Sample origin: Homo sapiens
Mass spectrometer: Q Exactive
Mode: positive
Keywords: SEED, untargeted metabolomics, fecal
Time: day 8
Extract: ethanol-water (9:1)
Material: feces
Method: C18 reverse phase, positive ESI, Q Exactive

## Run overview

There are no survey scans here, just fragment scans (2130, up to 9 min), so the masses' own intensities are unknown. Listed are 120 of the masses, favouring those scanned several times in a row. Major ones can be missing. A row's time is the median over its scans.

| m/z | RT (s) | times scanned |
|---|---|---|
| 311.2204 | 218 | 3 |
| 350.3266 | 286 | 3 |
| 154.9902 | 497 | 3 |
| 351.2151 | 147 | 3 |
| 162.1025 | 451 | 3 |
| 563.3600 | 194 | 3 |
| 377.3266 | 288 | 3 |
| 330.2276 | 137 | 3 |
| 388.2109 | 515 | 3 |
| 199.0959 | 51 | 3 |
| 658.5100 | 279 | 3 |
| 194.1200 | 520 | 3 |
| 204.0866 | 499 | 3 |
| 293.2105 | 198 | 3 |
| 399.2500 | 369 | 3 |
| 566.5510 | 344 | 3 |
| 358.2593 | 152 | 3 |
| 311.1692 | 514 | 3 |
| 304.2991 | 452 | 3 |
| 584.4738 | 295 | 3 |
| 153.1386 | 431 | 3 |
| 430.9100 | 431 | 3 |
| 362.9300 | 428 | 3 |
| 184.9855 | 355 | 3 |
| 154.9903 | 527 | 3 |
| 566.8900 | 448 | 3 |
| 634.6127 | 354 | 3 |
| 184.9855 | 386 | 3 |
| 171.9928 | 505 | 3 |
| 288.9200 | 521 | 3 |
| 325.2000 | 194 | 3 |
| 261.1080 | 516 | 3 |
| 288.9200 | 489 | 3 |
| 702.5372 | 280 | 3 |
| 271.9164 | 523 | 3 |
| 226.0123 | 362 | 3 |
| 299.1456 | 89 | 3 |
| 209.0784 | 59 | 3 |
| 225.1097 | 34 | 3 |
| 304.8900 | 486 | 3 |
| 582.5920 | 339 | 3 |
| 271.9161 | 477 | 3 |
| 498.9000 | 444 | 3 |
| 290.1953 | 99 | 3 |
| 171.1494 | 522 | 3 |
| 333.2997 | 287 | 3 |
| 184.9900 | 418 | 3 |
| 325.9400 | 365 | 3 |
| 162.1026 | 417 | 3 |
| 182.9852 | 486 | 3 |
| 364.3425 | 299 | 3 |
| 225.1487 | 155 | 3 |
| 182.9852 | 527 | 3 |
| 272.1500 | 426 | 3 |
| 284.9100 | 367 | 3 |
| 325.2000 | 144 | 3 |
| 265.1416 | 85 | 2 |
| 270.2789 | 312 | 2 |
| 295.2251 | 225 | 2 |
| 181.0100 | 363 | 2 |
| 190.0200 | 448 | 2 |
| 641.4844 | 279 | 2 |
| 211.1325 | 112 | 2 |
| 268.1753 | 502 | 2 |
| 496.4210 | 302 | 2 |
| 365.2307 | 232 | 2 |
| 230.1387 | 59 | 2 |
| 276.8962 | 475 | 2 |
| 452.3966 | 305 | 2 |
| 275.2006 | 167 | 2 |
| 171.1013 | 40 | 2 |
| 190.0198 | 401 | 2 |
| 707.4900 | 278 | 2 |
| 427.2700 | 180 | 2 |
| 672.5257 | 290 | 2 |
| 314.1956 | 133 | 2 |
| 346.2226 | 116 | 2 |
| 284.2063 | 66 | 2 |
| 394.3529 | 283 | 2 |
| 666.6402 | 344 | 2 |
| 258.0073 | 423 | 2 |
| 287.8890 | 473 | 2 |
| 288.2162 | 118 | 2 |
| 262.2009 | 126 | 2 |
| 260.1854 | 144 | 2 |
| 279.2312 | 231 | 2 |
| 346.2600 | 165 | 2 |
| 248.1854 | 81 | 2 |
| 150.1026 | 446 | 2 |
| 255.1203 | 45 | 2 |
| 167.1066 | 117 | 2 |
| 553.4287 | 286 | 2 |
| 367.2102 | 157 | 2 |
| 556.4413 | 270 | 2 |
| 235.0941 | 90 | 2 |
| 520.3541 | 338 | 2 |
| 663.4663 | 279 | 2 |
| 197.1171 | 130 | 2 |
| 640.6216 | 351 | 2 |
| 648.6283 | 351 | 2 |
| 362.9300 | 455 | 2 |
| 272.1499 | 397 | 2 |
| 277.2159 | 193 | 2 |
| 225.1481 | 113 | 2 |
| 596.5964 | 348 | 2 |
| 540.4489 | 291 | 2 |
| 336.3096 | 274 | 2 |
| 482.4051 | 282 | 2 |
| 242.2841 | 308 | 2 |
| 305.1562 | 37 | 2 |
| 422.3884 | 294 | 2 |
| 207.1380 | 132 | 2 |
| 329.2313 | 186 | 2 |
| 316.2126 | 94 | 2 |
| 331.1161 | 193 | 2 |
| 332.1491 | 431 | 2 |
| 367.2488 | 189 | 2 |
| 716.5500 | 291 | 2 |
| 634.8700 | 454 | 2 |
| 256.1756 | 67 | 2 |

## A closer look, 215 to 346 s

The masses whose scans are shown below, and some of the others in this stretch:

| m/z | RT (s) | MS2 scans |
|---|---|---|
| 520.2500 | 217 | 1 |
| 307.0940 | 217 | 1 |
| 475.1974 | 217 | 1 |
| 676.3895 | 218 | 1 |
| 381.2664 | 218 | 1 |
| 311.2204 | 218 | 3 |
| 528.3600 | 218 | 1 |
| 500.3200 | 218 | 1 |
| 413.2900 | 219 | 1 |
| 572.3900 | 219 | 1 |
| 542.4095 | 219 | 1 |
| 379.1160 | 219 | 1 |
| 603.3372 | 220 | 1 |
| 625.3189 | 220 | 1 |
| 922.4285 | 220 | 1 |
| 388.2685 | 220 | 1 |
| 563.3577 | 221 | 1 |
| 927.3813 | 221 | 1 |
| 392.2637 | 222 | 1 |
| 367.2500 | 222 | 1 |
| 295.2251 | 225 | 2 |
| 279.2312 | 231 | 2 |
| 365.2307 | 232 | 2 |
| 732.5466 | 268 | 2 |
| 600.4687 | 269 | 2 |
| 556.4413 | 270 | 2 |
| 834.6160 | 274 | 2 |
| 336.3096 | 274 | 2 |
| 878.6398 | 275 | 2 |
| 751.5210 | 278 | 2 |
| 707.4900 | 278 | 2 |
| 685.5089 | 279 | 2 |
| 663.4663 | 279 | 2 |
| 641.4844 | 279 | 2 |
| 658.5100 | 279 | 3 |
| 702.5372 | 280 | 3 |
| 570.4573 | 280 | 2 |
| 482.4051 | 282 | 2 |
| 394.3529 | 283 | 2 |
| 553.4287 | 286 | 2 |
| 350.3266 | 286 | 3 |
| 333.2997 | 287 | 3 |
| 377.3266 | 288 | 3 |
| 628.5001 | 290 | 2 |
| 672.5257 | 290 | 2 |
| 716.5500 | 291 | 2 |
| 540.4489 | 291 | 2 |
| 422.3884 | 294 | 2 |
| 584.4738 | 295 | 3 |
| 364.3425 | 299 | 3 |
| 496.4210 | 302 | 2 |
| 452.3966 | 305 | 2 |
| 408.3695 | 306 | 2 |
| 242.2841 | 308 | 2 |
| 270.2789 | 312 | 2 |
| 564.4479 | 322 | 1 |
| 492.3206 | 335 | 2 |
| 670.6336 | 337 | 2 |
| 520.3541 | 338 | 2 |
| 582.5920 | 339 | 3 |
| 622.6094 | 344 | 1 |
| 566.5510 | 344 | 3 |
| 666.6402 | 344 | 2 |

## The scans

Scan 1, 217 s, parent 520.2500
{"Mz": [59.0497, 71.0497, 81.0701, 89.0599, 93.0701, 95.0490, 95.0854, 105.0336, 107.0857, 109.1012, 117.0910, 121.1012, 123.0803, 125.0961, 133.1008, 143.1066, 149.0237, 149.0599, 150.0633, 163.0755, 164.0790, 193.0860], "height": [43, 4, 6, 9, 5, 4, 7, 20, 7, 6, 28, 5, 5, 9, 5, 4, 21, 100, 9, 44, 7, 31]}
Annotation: Ion formula probably C27H38NO9+. Confidence 0.56.
Annotated peaks: m/z 193.0860 C11H13O3+ | m/z 163.0755 C10H11O2+ | m/z 149.0599 C9H9O2+ | m/z 149.0237 C8H5O3+ | m/z 143.1066 C8H15O2+ | m/z 133.1008 C10H13+ | m/z 125.0961 C8H13O+ | m/z 123.0803 C8H11O+ | m/z 121.1012 C9H13+ | m/z 117.0910 C6H13O2+ | m/z 109.1012 C8H13+ | m/z 107.0857 C8H11+ | m/z 105.0336 C7H5O+ | m/z 95.0854 C7H11+ | m/z 95.0490 C6H7O+ | m/z 93.0701 C7H9+ | m/z 89.0599 C4H9O2+ | m/z 81.0701 C6H9+ | m/z 71.0497 C4H7O+ | m/z 59.0497 C3H7O+

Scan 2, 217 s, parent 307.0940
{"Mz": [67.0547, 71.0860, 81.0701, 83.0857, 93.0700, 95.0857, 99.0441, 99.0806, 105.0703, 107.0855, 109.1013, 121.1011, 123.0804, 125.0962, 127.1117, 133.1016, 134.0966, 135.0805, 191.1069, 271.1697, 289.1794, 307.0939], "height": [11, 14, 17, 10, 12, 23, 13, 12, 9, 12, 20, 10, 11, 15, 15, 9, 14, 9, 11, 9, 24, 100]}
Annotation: C17H16NaO4+; most likely C17H16O4 as [M+Na]+. No structure assigned. Confidence 0.74.
Annotated peaks: m/z 307.0939 C17H16NaO4+ (precursor) | m/z 135.0805 C9H11O+ | m/z 133.1016 C10H13+ | m/z 123.0804 C8H11O+ | m/z 121.1011 C9H13+ | m/z 107.0855 C8H11+ | m/z 105.0703 C8H9+ | m/z 99.0806 C6H11O+ | m/z 99.0441 C5H7O2+ | m/z 95.0857 C7H11+ | m/z 93.0700 C7H9+ | m/z 83.0857 C6H11+ | m/z 81.0701 C6H9+ | m/z 71.0860 C5H11+ | m/z 67.0547 C5H7+

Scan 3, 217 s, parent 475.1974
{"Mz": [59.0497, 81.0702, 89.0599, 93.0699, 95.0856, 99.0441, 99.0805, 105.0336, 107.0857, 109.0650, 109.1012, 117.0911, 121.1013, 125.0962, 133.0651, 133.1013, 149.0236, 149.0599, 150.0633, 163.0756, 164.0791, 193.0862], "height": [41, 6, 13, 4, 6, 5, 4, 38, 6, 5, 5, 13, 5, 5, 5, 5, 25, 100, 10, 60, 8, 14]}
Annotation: [M+H]+ of C25H30O9; a weak lead is O=C(OCCOCCOCCOCCOCCOC(=O)c1ccccc1)C(=O)c1ccccc1 or something close to it. Confidence 0.50.
Ranked candidates for C25H30O9 [M+H]+: O=C(OCCOCCOCCOCCOCCOC(=O)c1ccccc1)C(=O)c1ccccc1, p=0.16 | something else, p=0.84
Annotated peaks: m/z 193.0862 C11H13O3+ | m/z 163.0756 C10H11O2+ | m/z 149.0599 C9H9O2+ | m/z 149.0236 C8H5O3+ | m/z 133.1013 C10H13+ | m/z 133.0651 C9H9O+ | m/z 125.0962 C8H13O+ | m/z 121.1013 C9H13+ | m/z 117.0911 C6H13O2+ | m/z 109.1012 C8H13+ | m/z 109.0650 C7H9O+ | m/z 107.0857 C8H11+ | m/z 105.0336 C7H5O+ | m/z 99.0441 C5H7O2+ | m/z 95.0856 C7H11+ | m/z 89.0599 C4H9O2+ | m/z 81.0702 C6H9+ | m/z 59.0497 C3H7O+

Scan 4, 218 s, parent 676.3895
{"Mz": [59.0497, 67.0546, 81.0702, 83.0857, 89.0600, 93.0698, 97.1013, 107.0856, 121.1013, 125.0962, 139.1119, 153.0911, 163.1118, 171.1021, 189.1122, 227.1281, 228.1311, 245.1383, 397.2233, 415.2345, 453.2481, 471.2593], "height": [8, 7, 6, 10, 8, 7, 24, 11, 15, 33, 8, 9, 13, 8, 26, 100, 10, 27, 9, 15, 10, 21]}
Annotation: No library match. Tentative formulas, best first: C33H58NO13+ 0.20. Small ions: 171.1021 C9H15O3+, 121.1013 C9H13+, 107.0856 C8H11+, 97.1013 C7H13+, 93.0698 C7H9+, 89.0600 C4H9O2+, 83.0857 C6H11+, 81.0702 C6H9+, 67.0546 C5H7+, 59.0497 C3H7O+.

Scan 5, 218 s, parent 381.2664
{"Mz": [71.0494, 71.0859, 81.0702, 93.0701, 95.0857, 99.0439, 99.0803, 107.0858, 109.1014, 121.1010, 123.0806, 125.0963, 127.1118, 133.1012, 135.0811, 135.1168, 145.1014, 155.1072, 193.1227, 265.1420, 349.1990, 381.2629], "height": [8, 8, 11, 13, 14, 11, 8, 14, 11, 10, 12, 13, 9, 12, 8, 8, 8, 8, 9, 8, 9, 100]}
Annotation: Ion formula probably C22H37O5+. Another ion of the same compound would help confirm this. Confidence 0.76.
Annotated peaks: m/z 381.2629 C22H37O5+ (precursor) | m/z 265.1420 C15H21O4+ | m/z 193.1227 C12H17O2+ | m/z 155.1072 C9H15O2+ | m/z 145.1014 C11H13+ | m/z 135.1168 C10H15+ | m/z 135.0811 C9H11O+ | m/z 133.1012 C10H13+ | m/z 127.1118 C8H15O+ | m/z 125.0963 C8H13O+ | m/z 123.0806 C8H11O+ | m/z 121.1010 C9H13+ | m/z 109.1014 C8H13+ | m/z 107.0858 C8H11+ | m/z 99.0803 C6H11O+ | m/z 99.0439 C5H7O2+ | m/z 95.0857 C7H11+ | m/z 93.0701 C7H9+ | m/z 81.0702 C6H9+ | m/z 71.0859 C5H11+ | m/z 71.0494 C4H7O+

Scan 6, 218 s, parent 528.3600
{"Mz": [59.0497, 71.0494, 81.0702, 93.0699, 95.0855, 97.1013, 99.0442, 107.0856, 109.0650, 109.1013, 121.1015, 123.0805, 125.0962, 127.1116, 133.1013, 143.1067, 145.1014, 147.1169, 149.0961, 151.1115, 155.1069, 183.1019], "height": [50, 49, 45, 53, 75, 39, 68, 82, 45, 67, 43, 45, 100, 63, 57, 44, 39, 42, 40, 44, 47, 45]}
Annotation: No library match. Tentative formulas, best first: C32H51NO3P+ 0.09. Small ions: 147.1169 C11H15+, 145.1014 C11H13+, 133.1013 C10H13+, 121.1015 C9H13+, 109.1013 C8H13+, 107.0856 C8H11+, 97.1013 C7H13+, 95.0855 C7H11+, 93.0699 C7H9+, 81.0702 C6H9+, 71.0494 C4H7O+, 59.0497 C3H7O+.

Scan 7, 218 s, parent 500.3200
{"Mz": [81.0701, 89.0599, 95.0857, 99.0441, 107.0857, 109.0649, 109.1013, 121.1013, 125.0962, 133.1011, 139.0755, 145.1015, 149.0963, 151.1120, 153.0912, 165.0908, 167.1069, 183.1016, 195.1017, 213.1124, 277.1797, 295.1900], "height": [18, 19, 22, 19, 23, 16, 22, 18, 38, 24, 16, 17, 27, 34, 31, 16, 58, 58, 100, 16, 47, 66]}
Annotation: C26H46NO8+; most likely C26H42O8 as [M+NH4]+. No structure assigned. This scan alone may not settle the call. Confidence 0.87.
Annotated peaks: m/z 295.1900 C17H27O4+ | m/z 277.1797 C17H25O3+ | m/z 213.1124 C11H17O4+ | m/z 195.1017 C11H15O3+ | m/z 183.1016 C10H15O3+ | m/z 167.1069 C10H15O2+ | m/z 165.0908 C10H13O2+ | m/z 153.0912 C9H13O2+ | m/z 151.1120 C10H15O+ | m/z 149.0963 C10H13O+ | m/z 145.1015 C11H13+ | m/z 139.0755 C8H11O2+ | m/z 133.1011 C10H13+ | m/z 125.0962 C8H13O+ | m/z 121.1013 C9H13+ | m/z 109.1013 C8H13+ | m/z 109.0649 C7H9O+ | m/z 107.0857 C8H11+ | m/z 99.0441 C5H7O2+ | m/z 95.0857 C7H11+ | m/z 89.0599 C4H9O2+ | m/z 81.0701 C6H9+

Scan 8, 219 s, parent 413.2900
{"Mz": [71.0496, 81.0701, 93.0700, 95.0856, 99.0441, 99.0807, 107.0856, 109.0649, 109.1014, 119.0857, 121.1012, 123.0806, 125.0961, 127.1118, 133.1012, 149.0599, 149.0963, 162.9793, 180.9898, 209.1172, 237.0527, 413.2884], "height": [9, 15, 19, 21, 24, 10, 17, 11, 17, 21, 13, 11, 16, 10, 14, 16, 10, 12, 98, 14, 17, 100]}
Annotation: Ion formula probably C23H41O6+. This scan alone may not settle the call. Confidence 0.72.
Annotated peaks: m/z 413.2884 C23H41O6+ (precursor) | m/z 209.1172 C12H17O3+ | m/z 149.0963 C10H13O+ | m/z 149.0599 C9H9O2+ | m/z 133.1012 C10H13+ | m/z 127.1118 C8H15O+ | m/z 125.0961 C8H13O+ | m/z 123.0806 C8H11O+ | m/z 121.1012 C9H13+ | m/z 119.0857 C9H11+ | m/z 109.1014 C8H13+ | m/z 109.0649 C7H9O+ | m/z 107.0856 C8H11+ | m/z 99.0807 C6H11O+ | m/z 99.0441 C5H7O2+ | m/z 95.0856 C7H11+ | m/z 93.0700 C7H9+ | m/z 81.0701 C6H9+ | m/z 71.0496 C4H7O+

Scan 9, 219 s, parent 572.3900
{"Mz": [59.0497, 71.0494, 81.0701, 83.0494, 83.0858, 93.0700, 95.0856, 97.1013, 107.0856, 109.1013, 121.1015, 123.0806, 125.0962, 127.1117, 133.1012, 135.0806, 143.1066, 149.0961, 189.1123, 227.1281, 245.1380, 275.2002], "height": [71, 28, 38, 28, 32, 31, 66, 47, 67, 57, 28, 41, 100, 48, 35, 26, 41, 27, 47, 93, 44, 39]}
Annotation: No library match. Tentative formulas, best first: C29H54N3O8+ 0.13. Small ions: 133.1012 C10H13+, 121.1015 C9H13+, 109.1013 C8H13+, 107.0856 C8H11+, 97.1013 C7H13+, 95.0856 C7H11+, 93.0700 C7H9+, 83.0858 C6H11+, 81.0701 C6H9+, 59.0497 C3H7O+.

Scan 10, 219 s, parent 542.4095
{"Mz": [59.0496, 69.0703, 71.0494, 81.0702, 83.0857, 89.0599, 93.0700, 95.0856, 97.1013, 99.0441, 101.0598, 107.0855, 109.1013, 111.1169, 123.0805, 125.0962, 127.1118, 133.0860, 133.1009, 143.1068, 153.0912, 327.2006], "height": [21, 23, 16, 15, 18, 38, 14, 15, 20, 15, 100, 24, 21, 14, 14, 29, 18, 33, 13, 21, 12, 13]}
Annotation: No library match. No confident formula. Small ions: 133.1009 C10H13+, 111.1169 C8H15+, 109.1013 C8H13+, 107.0855 C8H11+, 97.1013 C7H13+, 95.0856 C7H11+, 93.0700 C7H9+, 89.0599 C4H9O2+, 83.0857 C6H11+, 81.0702 C6H9+, 69.0703 C5H9+, 59.0496 C3H7O+.

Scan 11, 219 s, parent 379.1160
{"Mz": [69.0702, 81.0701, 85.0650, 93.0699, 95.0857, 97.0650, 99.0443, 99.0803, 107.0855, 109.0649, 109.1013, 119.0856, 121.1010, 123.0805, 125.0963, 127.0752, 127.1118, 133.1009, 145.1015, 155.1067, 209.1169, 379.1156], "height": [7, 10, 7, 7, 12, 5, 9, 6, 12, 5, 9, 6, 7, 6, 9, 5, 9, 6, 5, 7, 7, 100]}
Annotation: C20H20NaO6+; most likely C20H20O6 as [M+Na]+. No structure assigned. Confidence 0.75.
Ranked candidates for C20H20O6 [M+Na]+: Pluviatilol, COc1cc(C2OCC3C(c4ccc5c(c4)OCO5)OCC23)ccc1O, p=0.15 | something else, p=0.85
Annotated peaks: m/z 379.1156 C20H20NaO6+ (precursor) | m/z 209.1169 C12H17O3+ | m/z 155.1067 C9H15O2+ | m/z 145.1015 C11H13+ | m/z 133.1009 C10H13+ | m/z 127.1118 C8H15O+ | m/z 127.0752 C7H11O2+ | m/z 125.0963 C8H13O+ | m/z 123.0805 C8H11O+ | m/z 121.1010 C9H13+ | m/z 119.0856 C9H11+ | m/z 109.1013 C8H13+ | m/z 109.0649 C7H9O+ | m/z 107.0855 C8H11+ | m/z 99.0803 C6H11O+ | m/z 99.0443 C5H7O2+ | m/z 97.0650 C6H9O+ | m/z 95.0857 C7H11+ | m/z 93.0699 C7H9+ | m/z 85.0650 C5H9O+ | m/z 81.0701 C6H9+ | m/z 69.0702 C5H9+

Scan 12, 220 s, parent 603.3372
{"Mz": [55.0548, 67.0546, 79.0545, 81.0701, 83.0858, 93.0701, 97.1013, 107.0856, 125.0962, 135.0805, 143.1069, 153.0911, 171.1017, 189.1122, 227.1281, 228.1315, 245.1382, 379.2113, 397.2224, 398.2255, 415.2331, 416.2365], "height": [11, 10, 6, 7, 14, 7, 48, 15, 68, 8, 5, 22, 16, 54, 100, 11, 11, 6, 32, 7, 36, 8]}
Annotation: Ion formula probably C30H51O12+.
Annotated peaks: m/z 415.2331 C21H35O8+ | m/z 397.2224 C21H33O7+ | m/z 379.2113 C21H31O6+ | m/z 245.1382 C12H21O5+ | m/z 227.1281 C12H19O4+ | m/z 189.1122 C9H17O4+ | m/z 171.1017 C9H15O3+ | m/z 153.0911 C9H13O2+ | m/z 143.1069 C8H15O2+ | m/z 135.0805 C9H11O+ | m/z 125.0962 C8H13O+ | m/z 107.0856 C8H11+ | m/z 97.1013 C7H13+ | m/z 93.0701 C7H9+ | m/z 83.0858 C6H11+ | m/z 81.0701 C6H9+ | m/z 79.0545 C6H7+ | m/z 67.0546 C5H7+ | m/z 55.0548 C4H7+

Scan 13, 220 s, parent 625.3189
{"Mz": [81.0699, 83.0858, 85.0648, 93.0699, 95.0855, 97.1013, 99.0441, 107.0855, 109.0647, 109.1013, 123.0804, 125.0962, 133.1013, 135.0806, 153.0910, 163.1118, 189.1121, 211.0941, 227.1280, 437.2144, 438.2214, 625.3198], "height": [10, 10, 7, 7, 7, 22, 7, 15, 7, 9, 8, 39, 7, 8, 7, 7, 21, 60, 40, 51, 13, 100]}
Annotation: Ion formula probably C30H50NaO12+.
Annotated peaks: m/z 625.3198 C30H50NaO12+ (precursor) | m/z 438.2214 C21H35NaO8+• | m/z 227.1280 C12H19O4+ | m/z 211.0941 C9H16NaO4+ | m/z 189.1121 C9H17O4+ | m/z 163.1118 C11H15O+ | m/z 153.0910 C9H13O2+ | m/z 135.0806 C9H11O+ | m/z 133.1013 C10H13+ | m/z 125.0962 C8H13O+ | m/z 123.0804 C8H11O+ | m/z 109.1013 C8H13+ | m/z 109.0647 C7H9O+ | m/z 107.0855 C8H11+ | m/z 99.0441 C5H7O2+ | m/z 97.1013 C7H13+ | m/z 95.0855 C7H11+ | m/z 93.0699 C7H9+ | m/z 85.0648 C5H9O+ | m/z 83.0858 C6H11+ | m/z 81.0699 C6H9+

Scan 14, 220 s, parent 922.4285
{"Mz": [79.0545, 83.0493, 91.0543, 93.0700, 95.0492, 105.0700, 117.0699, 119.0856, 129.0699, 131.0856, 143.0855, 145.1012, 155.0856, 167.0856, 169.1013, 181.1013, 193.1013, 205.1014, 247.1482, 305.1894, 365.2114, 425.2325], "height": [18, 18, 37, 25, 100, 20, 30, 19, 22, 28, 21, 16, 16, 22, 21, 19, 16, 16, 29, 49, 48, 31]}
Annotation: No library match. No confident formula. Small ions: 169.1013 C13H13+, 155.0856 C12H11+, 145.1012 C11H13+, 143.0855 C11H11+, 131.0856 C10H11+, 129.0699 C10H9+, 119.0856 C9H11+, 117.0699 C9H9+, 105.0700 C8H9+, 93.0700 C7H9+, 91.0543 C7H7+, 79.0545 C6H7+.

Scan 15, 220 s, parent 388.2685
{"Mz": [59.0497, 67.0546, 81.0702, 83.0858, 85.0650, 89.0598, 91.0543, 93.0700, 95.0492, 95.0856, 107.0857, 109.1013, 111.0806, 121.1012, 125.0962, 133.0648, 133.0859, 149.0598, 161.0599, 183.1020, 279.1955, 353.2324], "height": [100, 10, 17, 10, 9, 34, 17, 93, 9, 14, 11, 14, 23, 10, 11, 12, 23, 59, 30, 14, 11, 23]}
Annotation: C20H38NO6+; most likely C20H34O6 as [M+NH4]+. No structure assigned. Confidence 0.87.
Annotated peaks: m/z 353.2324 C20H33O5+ (loss of H2O + NH3) | m/z 279.1955 C17H27O3+ | m/z 183.1020 C10H15O3+ | m/z 161.0599 C10H9O2+ | m/z 149.0598 C9H9O2+ | m/z 133.0859 C6H13O3+ | m/z 133.0648 C9H9O+ | m/z 125.0962 C8H13O+ | m/z 121.1012 C9H13+ | m/z 111.0806 C7H11O+ | m/z 109.1013 C8H13+ | m/z 107.0857 C8H11+ | m/z 95.0856 C7H11+ | m/z 95.0492 C6H7O+ | m/z 93.0700 C7H9+ | m/z 91.0543 C7H7+ | m/z 89.0598 C4H9O2+ | m/z 85.0650 C5H9O+ | m/z 83.0858 C6H11+ | m/z 81.0702 C6H9+ | m/z 67.0546 C5H7+ | m/z 59.0497 C3H7O+

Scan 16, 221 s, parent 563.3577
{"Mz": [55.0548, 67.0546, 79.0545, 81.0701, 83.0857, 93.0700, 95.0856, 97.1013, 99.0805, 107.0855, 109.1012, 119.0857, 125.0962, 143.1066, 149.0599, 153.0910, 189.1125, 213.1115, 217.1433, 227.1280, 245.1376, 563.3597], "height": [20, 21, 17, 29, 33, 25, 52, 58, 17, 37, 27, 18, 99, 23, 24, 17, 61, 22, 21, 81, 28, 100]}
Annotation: Ion formula probably C30H52NaO8+. This scan alone may not settle the call. Confidence 0.66.
Annotated peaks: m/z 563.3597 C30H52NaO8+ (precursor) | m/z 227.1280 C12H19O4+ | m/z 217.1433 C11H21O4+ | m/z 213.1115 C11H17O4+ | m/z 189.1125 C9H17O4+ | m/z 153.0910 C9H13O2+ | m/z 149.0599 C9H9O2+ | m/z 143.1066 C8H15O2+ | m/z 125.0962 C8H13O+ | m/z 119.0857 C9H11+ | m/z 109.1012 C8H13+ | m/z 107.0855 C8H11+ | m/z 99.0805 C6H11O+ | m/z 97.1013 C7H13+ | m/z 95.0856 C7H11+ | m/z 93.0700 C7H9+ | m/z 83.0857 C6H11+ | m/z 81.0701 C6H9+ | m/z 79.0545 C6H7+ | m/z 67.0546 C5H7+ | m/z 55.0548 C4H7+

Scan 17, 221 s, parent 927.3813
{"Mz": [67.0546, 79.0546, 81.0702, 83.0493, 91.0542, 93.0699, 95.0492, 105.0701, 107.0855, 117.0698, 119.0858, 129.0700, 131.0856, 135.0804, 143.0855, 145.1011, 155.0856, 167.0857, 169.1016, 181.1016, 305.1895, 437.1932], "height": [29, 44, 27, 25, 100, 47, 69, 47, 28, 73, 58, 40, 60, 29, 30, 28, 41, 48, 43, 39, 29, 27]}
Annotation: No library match. No confident formula. Small ions: 169.1016 C13H13+, 155.0856 C12H11+, 145.1011 C11H13+, 143.0855 C11H11+, 131.0856 C10H11+, 129.0700 C10H9+, 119.0858 C9H11+, 117.0698 C9H9+, 107.0855 C8H11+, 105.0701 C8H9+, 93.0699 C7H9+, 91.0542 C7H7+, 81.0702 C6H9+, 79.0546 C6H7+, 67.0546 C5H7+.

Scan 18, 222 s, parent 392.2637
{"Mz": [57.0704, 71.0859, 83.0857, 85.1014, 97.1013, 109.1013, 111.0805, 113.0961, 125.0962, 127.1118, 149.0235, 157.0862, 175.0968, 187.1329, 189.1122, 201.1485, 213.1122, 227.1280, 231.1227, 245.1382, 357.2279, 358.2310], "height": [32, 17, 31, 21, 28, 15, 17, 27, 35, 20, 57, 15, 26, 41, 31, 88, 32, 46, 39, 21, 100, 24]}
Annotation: Ion formula probably C19H38NO7+.
Annotated peaks: m/z 357.2279 C19H33O6+ (loss of H2O + NH3) | m/z 245.1382 C12H21O5+ | m/z 231.1227 C11H19O5+ | m/z 213.1122 C11H17O4+ | m/z 201.1485 C11H21O3+ | m/z 189.1122 C9H17O4+ | m/z 187.1329 C10H19O3+ | m/z 175.0968 C8H15O4+ | m/z 157.0862 C8H13O3+ | m/z 149.0235 C8H5O3+ | m/z 127.1118 C8H15O+ | m/z 125.0962 C8H13O+ | m/z 113.0961 C7H13O+ | m/z 111.0805 C7H11O+ | m/z 109.1013 C8H13+ | m/z 97.1013 C7H13+ | m/z 85.1014 C6H13+ | m/z 83.0857 C6H11+ | m/z 71.0859 C5H11+ | m/z 57.0704 C4H9+

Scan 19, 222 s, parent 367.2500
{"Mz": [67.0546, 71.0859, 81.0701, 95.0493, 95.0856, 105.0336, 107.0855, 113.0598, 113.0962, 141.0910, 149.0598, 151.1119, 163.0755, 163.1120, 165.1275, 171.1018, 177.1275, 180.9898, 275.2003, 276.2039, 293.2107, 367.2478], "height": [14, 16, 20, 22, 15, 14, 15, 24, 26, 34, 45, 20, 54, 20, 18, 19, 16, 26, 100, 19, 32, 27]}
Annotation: Ion formula probably C21H35O5+. This scan alone may not settle the call. Confidence 0.85.
Annotated peaks: m/z 367.2478 C21H35O5+ (precursor) | m/z 293.2107 C18H29O3+ (loss of C3H6O2) | m/z 275.2003 C18H27O2+ (loss of C3H8O3) | m/z 177.1275 C12H17O+ | m/z 171.1018 C9H15O3+ | m/z 165.1275 C11H17O+ | m/z 163.1120 C11H15O+ | m/z 163.0755 C10H11O2+ | m/z 151.1119 C10H15O+ | m/z 149.0598 C9H9O2+ | m/z 141.0910 C8H13O2+ | m/z 113.0962 C7H13O+ | m/z 113.0598 C6H9O2+ | m/z 107.0855 C8H11+ | m/z 105.0336 C7H5O+ | m/z 95.0856 C7H11+ | m/z 95.0493 C6H7O+ | m/z 81.0701 C6H9+ | m/z 71.0859 C5H11+ | m/z 67.0546 C5H7+

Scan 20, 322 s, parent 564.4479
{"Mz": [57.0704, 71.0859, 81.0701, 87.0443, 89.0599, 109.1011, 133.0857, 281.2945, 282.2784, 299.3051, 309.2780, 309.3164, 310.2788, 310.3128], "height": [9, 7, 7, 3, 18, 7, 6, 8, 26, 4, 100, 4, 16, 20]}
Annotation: The ion is C30H62NO8+. Confidence 1.00. Likely class: Fatty Acyls.
Annotated peaks: m/z 309.3164 C21H41O+ | m/z 309.2780 C20H37O2+ | m/z 282.2784 C18H36NO+ | m/z 109.1011 C8H13+ | m/z 81.0701 C6H9+ | m/z 71.0859 C5H11+ | m/z 57.0704 C4H9+

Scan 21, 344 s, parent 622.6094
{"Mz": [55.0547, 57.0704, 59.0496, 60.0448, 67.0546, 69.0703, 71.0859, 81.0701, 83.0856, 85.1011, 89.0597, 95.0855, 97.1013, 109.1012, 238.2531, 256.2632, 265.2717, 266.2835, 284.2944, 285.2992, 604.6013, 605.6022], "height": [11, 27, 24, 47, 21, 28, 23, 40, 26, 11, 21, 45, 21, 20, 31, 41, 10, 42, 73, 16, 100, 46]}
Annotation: [M+H]+ of Cer 40:1;O2, C40H79NO3. Confidence 0.91.
Annotated peaks: m/z 604.6013 C40H78NO2+ (loss of H2O) | m/z 284.2944 C18H38NO+ | m/z 266.2835 C18H36N+ | m/z 256.2632 C16H34NO+ | m/z 238.2531 C16H32N+ | m/z 109.1012 C8H13+ | m/z 97.1013 C7H13+ | m/z 95.0855 C7H11+ | m/z 85.1011 C6H13+ | m/z 83.0856 C6H11+ | m/z 81.0701 C6H9+ | m/z 71.0859 C5H11+ | m/z 69.0703 C5H9+ | m/z 67.0546 C5H7+ | m/z 60.0448 C2H6NO+ | m/z 59.0496 C3H7O+ | m/z 57.0704 C4H9+ | m/z 55.0547 C4H7+

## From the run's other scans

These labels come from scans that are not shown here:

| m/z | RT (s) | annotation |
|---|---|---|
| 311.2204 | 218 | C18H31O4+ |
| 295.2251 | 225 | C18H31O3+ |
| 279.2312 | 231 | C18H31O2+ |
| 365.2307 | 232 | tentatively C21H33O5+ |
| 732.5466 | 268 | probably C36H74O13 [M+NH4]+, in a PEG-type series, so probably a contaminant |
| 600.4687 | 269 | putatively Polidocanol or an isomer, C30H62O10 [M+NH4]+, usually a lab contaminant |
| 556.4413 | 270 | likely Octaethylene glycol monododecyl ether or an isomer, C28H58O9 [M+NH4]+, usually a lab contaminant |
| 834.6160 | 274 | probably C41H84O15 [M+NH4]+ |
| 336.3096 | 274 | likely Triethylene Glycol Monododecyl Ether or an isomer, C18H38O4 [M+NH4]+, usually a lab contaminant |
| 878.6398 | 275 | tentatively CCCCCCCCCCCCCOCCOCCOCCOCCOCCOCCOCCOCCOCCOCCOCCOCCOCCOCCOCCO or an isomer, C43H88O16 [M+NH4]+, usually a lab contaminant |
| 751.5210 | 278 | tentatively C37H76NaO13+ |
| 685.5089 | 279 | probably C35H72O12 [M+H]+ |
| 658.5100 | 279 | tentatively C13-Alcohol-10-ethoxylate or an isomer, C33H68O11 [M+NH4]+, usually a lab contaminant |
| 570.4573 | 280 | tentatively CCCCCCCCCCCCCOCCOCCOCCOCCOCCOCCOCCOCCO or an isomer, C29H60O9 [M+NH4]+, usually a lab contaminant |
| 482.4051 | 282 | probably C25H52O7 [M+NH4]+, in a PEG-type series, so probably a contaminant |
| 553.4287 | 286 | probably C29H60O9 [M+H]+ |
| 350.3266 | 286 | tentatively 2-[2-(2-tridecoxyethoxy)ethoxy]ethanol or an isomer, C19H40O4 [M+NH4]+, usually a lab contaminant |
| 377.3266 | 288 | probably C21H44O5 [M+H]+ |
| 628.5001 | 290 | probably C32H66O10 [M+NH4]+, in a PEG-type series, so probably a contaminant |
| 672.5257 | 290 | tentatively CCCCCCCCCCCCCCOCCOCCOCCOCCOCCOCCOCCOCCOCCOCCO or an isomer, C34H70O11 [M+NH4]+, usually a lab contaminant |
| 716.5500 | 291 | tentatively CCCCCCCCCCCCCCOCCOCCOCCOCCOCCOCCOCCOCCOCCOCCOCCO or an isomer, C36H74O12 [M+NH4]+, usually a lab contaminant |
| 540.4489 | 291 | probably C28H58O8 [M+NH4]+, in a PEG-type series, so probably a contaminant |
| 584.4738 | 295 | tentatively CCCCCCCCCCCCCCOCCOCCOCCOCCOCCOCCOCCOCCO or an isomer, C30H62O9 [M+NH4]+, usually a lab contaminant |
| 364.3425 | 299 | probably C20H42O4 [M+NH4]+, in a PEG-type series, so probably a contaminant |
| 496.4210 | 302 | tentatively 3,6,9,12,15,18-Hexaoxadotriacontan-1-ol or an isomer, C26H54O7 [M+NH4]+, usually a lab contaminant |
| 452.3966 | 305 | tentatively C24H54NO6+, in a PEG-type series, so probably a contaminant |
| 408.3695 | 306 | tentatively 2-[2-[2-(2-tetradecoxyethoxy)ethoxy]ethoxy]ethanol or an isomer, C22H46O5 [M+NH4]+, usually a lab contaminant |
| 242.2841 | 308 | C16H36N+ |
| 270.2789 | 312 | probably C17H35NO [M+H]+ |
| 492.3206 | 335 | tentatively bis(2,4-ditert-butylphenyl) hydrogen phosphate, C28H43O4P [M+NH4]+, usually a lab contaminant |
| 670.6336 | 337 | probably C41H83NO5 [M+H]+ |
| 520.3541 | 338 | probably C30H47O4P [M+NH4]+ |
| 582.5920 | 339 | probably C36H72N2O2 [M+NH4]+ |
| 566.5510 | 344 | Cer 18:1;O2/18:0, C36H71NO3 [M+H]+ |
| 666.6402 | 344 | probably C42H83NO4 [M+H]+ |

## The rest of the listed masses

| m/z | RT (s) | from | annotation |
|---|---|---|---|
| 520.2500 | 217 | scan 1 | tentatively C27H38NO9+ |
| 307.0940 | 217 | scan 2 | probably C17H16O4 [M+Na]+ |
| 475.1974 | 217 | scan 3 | tentatively O=C(OCCOCCOCCOCCOCCOC(=O)c1ccccc1)C(=O)c1ccccc1 or an isomer, C25H30O9 [M+H]+, usually a lab contaminant |
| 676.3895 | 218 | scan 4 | no label |
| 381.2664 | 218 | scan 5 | tentatively C22H37O5+ |
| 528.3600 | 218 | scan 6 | no label |
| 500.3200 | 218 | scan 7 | probably C26H42O8 [M+NH4]+ |
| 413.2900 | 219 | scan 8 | tentatively C23H41O6+ |
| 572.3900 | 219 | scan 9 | no label |
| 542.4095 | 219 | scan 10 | no label |
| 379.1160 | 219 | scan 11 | probably C20H20O6 [M+Na]+ |
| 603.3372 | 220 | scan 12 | tentatively C30H51O12+ |
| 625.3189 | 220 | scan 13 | tentatively C30H50NaO12+ |
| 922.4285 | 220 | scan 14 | no label |
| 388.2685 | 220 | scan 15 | probably C20H34O6 [M+NH4]+ |
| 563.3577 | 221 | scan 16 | tentatively C30H52NaO8+ |
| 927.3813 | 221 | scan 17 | no label |
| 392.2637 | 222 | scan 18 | tentatively C19H38NO7+ |
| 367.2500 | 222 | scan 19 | tentatively C21H35O5+ |
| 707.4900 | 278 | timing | probably [M+Na]+ of the molecule that gives 685.5089 (C35H72O12) |
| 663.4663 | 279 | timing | probably [M+Na]+ of the molecule that gives 658.5100 (tentatively C13-Alcohol-10-ethoxylate or an isomer), usually a lab contaminant |
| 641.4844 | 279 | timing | probably [M+H]+ of the molecule that gives 658.5100 (tentatively C13-Alcohol-10-ethoxylate or an isomer), usually a lab contaminant |
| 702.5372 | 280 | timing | probably [M+NH4]+ of the molecule that gives 685.5089 (C35H72O12) |
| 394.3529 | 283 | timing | probably [M+NH4]+ of the molecule that gives 377.3266 (C21H44O5) |
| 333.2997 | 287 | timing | probably [M+H]+ of the molecule that gives 350.3266 (tentatively 2-[2-(2-tridecoxyethoxy)ethoxy]ethanol or an isomer), usually a lab contaminant |
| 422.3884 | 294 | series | likely a PEG-type polymer or detergent, in a series with steps of C2H4O |
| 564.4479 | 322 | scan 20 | C30H62NO8+ |
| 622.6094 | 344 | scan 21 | Cer 40:1;O2, C40H79NO3 [M+H]+ |

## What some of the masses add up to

- At 279 s, 3 masses probably come from one molecule, C35H72O12: 685.5089 [M+H]+, 707.4900 [M+Na]+ and 702.5372 [M+NH4]+.
- At 279 s, 3 masses probably come from one molecule, tentatively C13-Alcohol-10-ethoxylate or an isomer (C33H68O11), usually a lab contaminant: 658.5100 [M+NH4]+, 641.4844 [M+H]+ and 663.4663 [M+Na]+.
- At 286 s, 2 masses probably come from one molecule, tentatively 2-[2-(2-tridecoxyethoxy)ethoxy]ethanol or an isomer (C19H40O4), usually a lab contaminant: 350.3266 [M+NH4]+ and 333.2997 [M+H]+.
- At 288 s, 2 masses probably come from one molecule, C21H44O5: 377.3266 [M+H]+ and 394.3529 [M+NH4]+.